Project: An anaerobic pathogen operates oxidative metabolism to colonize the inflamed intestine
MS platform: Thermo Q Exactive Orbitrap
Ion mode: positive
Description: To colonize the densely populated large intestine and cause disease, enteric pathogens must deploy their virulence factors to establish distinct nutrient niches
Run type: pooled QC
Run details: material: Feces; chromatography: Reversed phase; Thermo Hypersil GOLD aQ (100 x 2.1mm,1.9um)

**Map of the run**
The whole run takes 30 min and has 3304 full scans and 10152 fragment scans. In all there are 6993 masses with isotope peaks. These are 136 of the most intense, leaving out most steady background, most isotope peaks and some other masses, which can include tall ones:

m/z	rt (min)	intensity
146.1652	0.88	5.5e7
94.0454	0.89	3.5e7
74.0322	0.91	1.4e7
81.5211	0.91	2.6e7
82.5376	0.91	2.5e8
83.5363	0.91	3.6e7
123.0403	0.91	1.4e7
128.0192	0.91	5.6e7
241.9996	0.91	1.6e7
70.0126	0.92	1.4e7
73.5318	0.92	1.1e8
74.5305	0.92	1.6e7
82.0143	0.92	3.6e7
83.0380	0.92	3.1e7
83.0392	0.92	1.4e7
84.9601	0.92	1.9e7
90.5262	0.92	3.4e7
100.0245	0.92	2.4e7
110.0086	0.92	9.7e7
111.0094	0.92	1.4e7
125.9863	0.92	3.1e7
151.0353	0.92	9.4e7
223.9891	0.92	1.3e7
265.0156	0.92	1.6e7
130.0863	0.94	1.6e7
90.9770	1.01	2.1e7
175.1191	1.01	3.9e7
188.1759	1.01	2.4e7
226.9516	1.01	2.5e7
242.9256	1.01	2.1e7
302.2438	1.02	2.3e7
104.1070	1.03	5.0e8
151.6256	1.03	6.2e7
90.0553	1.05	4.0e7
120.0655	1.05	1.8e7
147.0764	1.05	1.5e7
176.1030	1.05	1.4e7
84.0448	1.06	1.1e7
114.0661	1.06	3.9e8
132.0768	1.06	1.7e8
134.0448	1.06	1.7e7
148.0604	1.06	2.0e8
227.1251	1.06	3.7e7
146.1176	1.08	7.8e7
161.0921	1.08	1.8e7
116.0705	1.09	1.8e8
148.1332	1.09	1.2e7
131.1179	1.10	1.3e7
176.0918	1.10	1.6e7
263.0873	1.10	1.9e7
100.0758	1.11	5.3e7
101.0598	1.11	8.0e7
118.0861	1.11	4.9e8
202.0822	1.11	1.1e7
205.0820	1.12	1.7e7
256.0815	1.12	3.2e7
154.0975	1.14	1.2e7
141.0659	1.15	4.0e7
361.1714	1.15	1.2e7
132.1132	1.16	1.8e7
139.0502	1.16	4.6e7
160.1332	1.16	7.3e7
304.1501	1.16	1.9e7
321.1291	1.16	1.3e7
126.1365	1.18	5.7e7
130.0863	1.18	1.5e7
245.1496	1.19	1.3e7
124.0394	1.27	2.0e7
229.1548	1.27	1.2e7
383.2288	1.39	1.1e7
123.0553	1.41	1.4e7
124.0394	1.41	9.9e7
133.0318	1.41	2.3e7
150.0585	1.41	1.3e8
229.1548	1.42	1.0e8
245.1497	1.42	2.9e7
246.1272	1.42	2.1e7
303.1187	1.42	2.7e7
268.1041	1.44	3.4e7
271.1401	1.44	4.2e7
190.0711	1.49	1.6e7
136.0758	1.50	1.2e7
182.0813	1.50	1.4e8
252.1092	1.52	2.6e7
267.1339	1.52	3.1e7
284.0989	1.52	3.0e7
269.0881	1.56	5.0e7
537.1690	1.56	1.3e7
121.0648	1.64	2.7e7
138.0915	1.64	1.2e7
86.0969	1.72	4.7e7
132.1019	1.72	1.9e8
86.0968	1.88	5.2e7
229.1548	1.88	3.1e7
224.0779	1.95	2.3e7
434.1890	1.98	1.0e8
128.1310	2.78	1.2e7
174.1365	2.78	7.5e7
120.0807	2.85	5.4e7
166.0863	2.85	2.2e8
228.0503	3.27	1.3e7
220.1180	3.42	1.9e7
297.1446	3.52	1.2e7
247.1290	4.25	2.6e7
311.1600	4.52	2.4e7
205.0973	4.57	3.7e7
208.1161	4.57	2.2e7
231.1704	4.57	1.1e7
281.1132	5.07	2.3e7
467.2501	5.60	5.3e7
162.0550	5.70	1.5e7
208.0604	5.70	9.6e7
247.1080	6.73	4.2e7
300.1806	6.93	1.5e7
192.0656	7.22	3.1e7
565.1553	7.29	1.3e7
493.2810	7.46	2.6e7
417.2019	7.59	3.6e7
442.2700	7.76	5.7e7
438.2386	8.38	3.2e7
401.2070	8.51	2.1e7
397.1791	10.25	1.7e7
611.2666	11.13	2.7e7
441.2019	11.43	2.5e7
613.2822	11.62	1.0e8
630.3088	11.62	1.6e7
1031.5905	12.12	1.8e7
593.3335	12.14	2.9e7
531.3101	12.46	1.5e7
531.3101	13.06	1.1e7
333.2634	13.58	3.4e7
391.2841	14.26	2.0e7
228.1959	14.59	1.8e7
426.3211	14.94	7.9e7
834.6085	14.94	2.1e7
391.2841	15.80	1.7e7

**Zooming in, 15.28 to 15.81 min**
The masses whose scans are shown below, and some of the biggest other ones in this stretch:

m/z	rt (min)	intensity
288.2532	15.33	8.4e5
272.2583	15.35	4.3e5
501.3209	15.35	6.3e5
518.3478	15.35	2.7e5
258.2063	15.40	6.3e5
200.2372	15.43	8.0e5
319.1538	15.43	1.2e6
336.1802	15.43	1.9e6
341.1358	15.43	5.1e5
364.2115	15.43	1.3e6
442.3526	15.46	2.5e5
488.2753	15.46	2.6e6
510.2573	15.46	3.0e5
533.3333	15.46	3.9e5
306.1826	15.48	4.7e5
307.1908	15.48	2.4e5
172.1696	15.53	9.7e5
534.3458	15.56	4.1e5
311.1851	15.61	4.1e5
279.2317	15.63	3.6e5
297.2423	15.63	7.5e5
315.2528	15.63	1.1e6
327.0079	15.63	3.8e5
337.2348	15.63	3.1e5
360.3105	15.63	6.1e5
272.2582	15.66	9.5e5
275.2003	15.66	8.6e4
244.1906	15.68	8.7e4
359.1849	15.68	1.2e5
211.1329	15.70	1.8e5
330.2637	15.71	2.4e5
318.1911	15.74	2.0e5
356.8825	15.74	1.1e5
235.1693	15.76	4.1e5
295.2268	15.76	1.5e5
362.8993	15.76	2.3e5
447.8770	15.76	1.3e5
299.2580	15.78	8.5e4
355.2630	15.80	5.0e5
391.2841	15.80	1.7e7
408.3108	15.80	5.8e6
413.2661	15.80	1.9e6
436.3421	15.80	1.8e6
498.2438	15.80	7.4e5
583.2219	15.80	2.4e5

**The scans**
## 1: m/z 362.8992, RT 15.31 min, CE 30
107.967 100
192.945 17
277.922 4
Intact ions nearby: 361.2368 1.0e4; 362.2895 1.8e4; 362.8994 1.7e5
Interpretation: Reads as salt cluster ion (N4O12Na5+). (p = 0.97)

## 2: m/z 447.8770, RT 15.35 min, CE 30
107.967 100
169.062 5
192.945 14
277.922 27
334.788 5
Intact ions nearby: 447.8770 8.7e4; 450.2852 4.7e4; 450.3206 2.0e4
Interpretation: Reads as salt cluster ion (N5O15Na6+). (p = 0.84)

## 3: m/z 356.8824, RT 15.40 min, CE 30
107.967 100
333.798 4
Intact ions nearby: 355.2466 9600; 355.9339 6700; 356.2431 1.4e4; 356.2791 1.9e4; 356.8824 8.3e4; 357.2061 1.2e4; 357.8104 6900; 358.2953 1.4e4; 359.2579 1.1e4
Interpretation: Reads as inorganic or metal-containing ion. (p = 0.65)

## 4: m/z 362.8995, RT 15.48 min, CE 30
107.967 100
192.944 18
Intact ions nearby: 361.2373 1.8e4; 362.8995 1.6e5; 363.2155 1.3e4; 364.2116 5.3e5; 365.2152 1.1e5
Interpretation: Reads as salt cluster ion (N4O12Na5+). (p = 0.97)

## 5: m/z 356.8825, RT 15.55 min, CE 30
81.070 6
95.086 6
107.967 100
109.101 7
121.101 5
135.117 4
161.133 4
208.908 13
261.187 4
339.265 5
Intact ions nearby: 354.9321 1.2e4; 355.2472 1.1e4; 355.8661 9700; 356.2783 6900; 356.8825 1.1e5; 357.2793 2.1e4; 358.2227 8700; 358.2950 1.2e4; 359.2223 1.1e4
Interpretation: By mass alone: 109.101 C8H13+, 95.086 C7H11+, 81.070 C6H9+. Formula: undetermined. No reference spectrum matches.

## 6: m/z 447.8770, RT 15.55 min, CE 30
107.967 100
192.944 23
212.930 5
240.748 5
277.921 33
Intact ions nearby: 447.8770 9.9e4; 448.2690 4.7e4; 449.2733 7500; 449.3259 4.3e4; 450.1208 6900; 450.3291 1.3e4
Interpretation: Reads as salt cluster ion (N5O15Na6+). (p = 0.84)

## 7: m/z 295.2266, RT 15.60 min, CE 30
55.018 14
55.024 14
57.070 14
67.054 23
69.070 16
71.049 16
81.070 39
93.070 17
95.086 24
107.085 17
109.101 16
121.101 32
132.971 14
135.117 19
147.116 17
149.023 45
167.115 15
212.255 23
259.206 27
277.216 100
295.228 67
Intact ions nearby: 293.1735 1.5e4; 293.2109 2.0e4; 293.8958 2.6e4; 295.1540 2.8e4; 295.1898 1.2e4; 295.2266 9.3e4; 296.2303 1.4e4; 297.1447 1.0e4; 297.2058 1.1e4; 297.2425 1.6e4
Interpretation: Composition C18H31O3+; not identified further. (p = 1.00).
Assigned peaks:
- 55.018 C3H3O+
- 57.070 C4H9+
- 67.054 C5H7+
- 69.070 C5H9+
- 71.049 C4H7O+
- 81.070 C6H9+
- 93.070 C7H9+
- 95.086 C7H11+
- 107.085 C8H11+
- 109.101 C8H13+
- 121.101 C9H13+
- 135.117 C10H15+
- 259.206 C18H27O+
- 277.216 C18H29O2+
- 295.228 C18H31O3+ precursor

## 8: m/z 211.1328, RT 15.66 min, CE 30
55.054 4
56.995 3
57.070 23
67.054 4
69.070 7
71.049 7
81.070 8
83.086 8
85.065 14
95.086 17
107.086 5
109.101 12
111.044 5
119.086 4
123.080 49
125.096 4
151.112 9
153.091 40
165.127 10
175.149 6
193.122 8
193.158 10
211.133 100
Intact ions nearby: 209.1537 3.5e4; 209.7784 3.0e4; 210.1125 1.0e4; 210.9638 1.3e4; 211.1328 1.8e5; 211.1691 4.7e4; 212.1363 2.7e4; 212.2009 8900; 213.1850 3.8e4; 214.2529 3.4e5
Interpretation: Composition C12H19O3+; not identified further. (p = 1.00).
Assigned peaks:
- 55.054 C4H7+
- 57.070 C4H9+
- 67.054 C5H7+
- 69.070 C5H9+
- 71.049 C4H7O+
- 81.070 C6H9+
- 83.086 C6H11+
- 85.065 C5H9O+
- 95.086 C7H11+
- 107.086 C8H11+
- 109.101 C8H13+
- 111.044 C6H7O2+
- 119.086 C9H11+
- 123.080 C8H11O+
- 125.096 C8H13O+
- 151.112 C10H15O+
- 153.091 C9H13O2+
- 165.127 C11H17O+
- 193.122 C12H17O2+
- 211.133 C12H19O3+ precursor

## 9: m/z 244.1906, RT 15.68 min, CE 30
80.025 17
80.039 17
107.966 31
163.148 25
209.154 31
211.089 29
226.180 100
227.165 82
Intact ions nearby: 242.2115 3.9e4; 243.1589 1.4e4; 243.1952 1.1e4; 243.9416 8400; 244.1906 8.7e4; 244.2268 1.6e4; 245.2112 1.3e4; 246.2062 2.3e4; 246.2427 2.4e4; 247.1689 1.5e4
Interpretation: Composition C13H26NO3+; not identified further. (p = 0.97).
Assigned peaks:
- 80.025 C5H4O+•
- 163.148 C12H19+
- 209.154 C13H21O2+
- 226.180 C13H24NO2+
- 227.165 C13H23O3+

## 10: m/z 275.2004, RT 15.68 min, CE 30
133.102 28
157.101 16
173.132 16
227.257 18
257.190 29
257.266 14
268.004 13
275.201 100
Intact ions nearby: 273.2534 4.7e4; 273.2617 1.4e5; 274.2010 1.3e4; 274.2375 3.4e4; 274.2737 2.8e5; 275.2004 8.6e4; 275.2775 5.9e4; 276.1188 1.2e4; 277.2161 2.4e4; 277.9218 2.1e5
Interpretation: [M+H]+ of C18H26O2; best candidate, uncertain: Nandrolone, CC12CCC3C4CCC(=O)C=C4CCC3C1CCC2O. (p = 0.61).
Assigned peaks:
- 133.102 C10H13+
- 157.101 C12H13+
- 173.132 C13H17+
- 257.190 C18H25O+
- 275.201 C18H27O2+ precursor
Chance of each structure for C18H26O2 [M+H]+:
- Nandrolone, CC12CCC3C4CCC(=O)C=C4CCC3C1CCC2O, p=61%
- CC12CCC3C4CCC(=O)C=C4CCC3C1CCCO2, p=19%
- CC12CCC(=O)C=C1CC1C2CCC2(C)C(O)CCC12, p=5%
- other, p=15%

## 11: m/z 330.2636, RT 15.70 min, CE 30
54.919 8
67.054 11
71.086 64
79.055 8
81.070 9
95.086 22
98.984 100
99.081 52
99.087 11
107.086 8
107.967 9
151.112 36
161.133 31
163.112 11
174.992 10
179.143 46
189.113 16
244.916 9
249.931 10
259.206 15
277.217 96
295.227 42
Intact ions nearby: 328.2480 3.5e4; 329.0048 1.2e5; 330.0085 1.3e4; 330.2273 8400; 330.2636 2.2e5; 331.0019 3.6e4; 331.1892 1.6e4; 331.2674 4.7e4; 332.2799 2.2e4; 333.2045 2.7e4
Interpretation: C18H36NO4+; most likely C18H32O4 as [M+NH4]+. No structure assigned. (p = 0.93).
Assigned peaks:
- 67.054 C5H7+
- 71.086 C5H11+
- 79.055 C6H7+
- 81.070 C6H9+
- 95.086 C7H11+
- 99.081 C6H11O+
- 107.086 C8H11+
- 151.112 C10H15O+
- 161.133 C12H17+
- 163.112 C11H15O+
- 179.143 C12H19O+
- 189.113 C9H17O4+
- 259.206 C18H27O+
- 277.217 C18H29O2+
- 295.227 C18H31O3+

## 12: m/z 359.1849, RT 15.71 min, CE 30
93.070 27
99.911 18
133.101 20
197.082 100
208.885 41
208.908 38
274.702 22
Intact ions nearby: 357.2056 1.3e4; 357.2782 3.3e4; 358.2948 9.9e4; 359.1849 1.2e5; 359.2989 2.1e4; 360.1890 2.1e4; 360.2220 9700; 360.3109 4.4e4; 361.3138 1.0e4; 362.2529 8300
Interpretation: Tentative composition C21H27O5+. (p = 0.51).
Assigned peaks:
- 93.070 C7H9+
- 133.101 C10H13+
- 197.082 C10H13O4+
Chance of each structure for C21H26O5 [M+H]+:
- COC1=C(OC)C(=O)C(CCCCC#CCCCC#CCO)=C(C)C1=O, p=27%
- other, p=73%

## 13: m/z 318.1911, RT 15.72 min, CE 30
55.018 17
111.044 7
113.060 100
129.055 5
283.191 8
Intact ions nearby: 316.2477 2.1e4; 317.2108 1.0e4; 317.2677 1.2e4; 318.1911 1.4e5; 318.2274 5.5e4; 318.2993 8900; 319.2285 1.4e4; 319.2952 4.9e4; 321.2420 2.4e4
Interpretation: C15H28NO6+; most likely C15H24O6 as [M+NH4]+. No structure assigned. (p = 0.90).
Assigned peaks:
- 55.018 C3H3O+
- 111.044 C6H7O2+
- 113.060 C6H9O2+
- 129.055 C6H9O3+
Chance of each structure for C15H24O6 [M+NH4]+:
- 2-[2-(2-prop-2-enoyloxypropoxy)propoxy]propyl prop-2-enoate, C=CC(=O)OCC(C)OCC(C)OCC(C)OC(=O)C=C, p=23%
- C=CC(=O)OCC(C)OCC(C)OC(C)COC(=O)C=C, p=17%
- C=CC(=O)OC(C)COCC(C)OCC(C)OC(=O)C=C, p=10%
- 3-[3-(3-prop-2-enoyloxypropoxy)propoxy]propyl prop-2-enoate, C=CC(=O)OCCCOCCCOCCCOC(=O)C=C, p=4%
- other, p=46%

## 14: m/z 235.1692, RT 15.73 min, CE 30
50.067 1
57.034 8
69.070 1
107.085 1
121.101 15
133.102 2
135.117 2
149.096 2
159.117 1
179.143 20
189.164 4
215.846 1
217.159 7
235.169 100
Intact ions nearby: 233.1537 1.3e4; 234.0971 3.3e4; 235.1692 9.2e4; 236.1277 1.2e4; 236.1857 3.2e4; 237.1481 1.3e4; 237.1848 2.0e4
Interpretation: Composition C15H23O2+; not identified further. (p = 1.00).
Assigned peaks:
- 57.034 C3H5O+
- 69.070 C5H9+
- 107.085 C8H11+
- 121.101 C9H13+
- 133.102 C10H13+
- 135.117 C10H15+
- 149.096 C10H13O+
- 159.117 C12H15+
- 179.143 C12H19O+
- 189.164 C14H21+
- 217.159 C15H21O+
- 235.169 C15H23O2+ precursor

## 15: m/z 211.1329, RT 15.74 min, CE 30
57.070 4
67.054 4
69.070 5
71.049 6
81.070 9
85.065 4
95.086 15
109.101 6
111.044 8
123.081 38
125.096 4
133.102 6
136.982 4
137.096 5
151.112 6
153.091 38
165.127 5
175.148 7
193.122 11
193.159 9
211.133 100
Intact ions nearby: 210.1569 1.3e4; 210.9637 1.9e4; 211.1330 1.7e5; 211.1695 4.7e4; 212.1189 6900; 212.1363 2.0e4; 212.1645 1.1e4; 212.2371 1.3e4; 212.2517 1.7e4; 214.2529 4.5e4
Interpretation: Composition C12H19O3+; not identified further. (p = 1.00).
Assigned peaks:
- 57.070 C4H9+
- 67.054 C5H7+
- 69.070 C5H9+
- 71.049 C4H7O+
- 81.070 C6H9+
- 85.065 C5H9O+
- 95.086 C7H11+
- 109.101 C8H13+
- 111.044 C6H7O2+
- 123.081 C8H11O+
- 125.096 C8H13O+
- 133.102 C10H13+
- 137.096 C9H13O+
- 151.112 C10H15O+
- 153.091 C9H13O2+
- 165.127 C11H17O+
- 193.122 C12H17O2+
- 211.133 C12H19O3+ precursor

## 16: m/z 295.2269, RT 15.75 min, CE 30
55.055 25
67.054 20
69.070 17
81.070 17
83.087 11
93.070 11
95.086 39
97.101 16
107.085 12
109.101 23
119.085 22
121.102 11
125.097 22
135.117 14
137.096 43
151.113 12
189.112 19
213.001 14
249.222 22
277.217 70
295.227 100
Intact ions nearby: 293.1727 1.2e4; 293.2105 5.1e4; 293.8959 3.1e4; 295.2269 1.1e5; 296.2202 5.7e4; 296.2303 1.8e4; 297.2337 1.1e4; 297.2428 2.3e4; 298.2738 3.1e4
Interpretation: Composition C18H31O3+; not identified further. (p = 1.00). Class: Fatty Acyls.
Assigned peaks:
- 55.055 C4H7+
- 67.054 C5H7+
- 69.070 C5H9+
- 81.070 C6H9+
- 93.070 C7H9+
- 95.086 C7H11+
- 97.101 C7H13+
- 107.085 C8H11+
- 109.101 C8H13+
- 119.085 C9H11+
- 121.102 C9H13+
- 125.097 C8H13O+
- 135.117 C10H15+
- 137.096 C9H13O+
- 151.113 C10H15O+
- 249.222 C17H29O+
- 277.217 C18H29O2+
- 295.227 C18H31O3+ precursor

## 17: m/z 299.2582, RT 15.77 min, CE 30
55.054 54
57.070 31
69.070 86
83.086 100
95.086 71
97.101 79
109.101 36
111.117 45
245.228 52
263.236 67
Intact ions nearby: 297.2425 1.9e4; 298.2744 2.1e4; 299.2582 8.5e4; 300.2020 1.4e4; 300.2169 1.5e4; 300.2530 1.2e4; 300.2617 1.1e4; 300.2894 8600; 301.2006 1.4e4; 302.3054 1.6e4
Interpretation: Composition C18H35O3+; not identified further. (p = 1.00).
Assigned peaks:
- 55.054 C4H7+
- 57.070 C4H9+
- 69.070 C5H9+
- 83.086 C6H11+
- 95.086 C7H11+
- 97.101 C7H13+
- 109.101 C8H13+
- 111.117 C8H15+
- 263.236 C18H31O+

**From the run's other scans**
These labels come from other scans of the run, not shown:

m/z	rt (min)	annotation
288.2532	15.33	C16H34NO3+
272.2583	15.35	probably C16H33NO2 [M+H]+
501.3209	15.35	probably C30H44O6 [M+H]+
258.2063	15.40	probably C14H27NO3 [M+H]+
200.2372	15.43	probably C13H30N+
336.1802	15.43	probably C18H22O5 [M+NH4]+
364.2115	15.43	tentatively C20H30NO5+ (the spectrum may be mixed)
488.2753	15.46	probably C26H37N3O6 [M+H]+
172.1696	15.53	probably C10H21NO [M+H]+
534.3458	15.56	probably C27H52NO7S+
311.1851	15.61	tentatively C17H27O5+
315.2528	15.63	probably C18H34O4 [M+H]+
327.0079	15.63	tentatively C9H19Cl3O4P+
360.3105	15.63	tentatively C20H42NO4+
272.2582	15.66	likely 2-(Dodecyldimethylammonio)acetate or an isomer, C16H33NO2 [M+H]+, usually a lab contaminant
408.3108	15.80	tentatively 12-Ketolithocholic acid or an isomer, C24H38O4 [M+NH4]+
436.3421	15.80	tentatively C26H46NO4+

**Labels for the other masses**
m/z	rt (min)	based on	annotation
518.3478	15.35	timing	probably [M+NH4]+ of the molecule that gives 501.3209 (C30H44O6)
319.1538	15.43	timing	probably [M+H]+ of the molecule that gives 336.1802 (C18H22O5)
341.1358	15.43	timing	probably [M+Na]+ of the molecule that gives 336.1802 (C18H22O5)
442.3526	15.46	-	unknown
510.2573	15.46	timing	probably [M+Na]+ of the molecule that gives 488.2753 (C26H37N3O6)
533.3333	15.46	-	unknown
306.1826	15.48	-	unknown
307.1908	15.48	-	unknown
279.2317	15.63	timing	probably [M+H-2H2O]+ of the molecule that gives 315.2528 (C18H34O4)
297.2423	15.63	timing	probably [M+H-H2O]+ of the molecule that gives 315.2528 (C18H34O4)
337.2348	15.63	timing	probably [M+Na]+ of the molecule that gives 315.2528 (C18H34O4)
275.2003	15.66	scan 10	tentatively Nandrolone, C18H26O2 [M+H]+
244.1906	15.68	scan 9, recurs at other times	C13H26NO3+ (perhaps background, or a peak's tail)
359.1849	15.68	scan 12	tentatively C21H27O5+
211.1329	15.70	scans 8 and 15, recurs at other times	C12H19O3+ (perhaps background, or a peak's tail)
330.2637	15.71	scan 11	probably C18H32O4 [M+NH4]+
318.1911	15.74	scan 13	probably C15H24O6 [M+NH4]+
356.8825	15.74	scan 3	probably an inorganic or metal-containing ion
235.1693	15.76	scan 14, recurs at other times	C15H23O2+ (perhaps background, or a peak's tail)
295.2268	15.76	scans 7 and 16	C18H31O3+
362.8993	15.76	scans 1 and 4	probably a salt cluster ion
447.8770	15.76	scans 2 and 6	probably a salt cluster ion
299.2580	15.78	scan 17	C18H35O3+
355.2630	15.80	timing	probably [M+H-2H2O]+ of the molecule that gives 408.3108 (tentatively 12-Ketolithocholic acid or an isomer)
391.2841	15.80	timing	probably [M+H]+ of the molecule that gives 408.3108 (tentatively 12-Ketolithocholic acid or an isomer)
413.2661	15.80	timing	probably [M+Na]+ of the molecule that gives 408.3108 (tentatively 12-Ketolithocholic acid or an isomer)
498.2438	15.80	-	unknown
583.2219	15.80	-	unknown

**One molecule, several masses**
- At 15.35 min, 2 masses probably come from one molecule, C30H44O6: 501.3209 [M+H]+ and 518.3478 [M+NH4]+.
- At 15.43 min, 3 masses probably come from one molecule, C18H22O5: 336.1802 [M+NH4]+, 319.1538 [M+H]+ and 341.1358 [M+Na]+.
- At 15.46 min, 2 masses probably come from one molecule, C26H37N3O6: 488.2753 [M+H]+ and 510.2573 [M+Na]+.
- At 15.63 min, 4 masses probably come from one molecule, C18H34O4: 315.2528 [M+H]+, 337.2348 [M+Na]+, 297.2423 [M+H-H2O]+ and 279.2317 [M+H-2H2O]+.
- At 15.80 min, 4 masses probably come from one molecule, tentatively 12-Ketolithocholic acid or an isomer (C24H38O4): 408.3108 [M+NH4]+, 391.2841 [M+H]+, 413.2661 [M+Na]+ and 355.2630 [M+H-2H2O]+.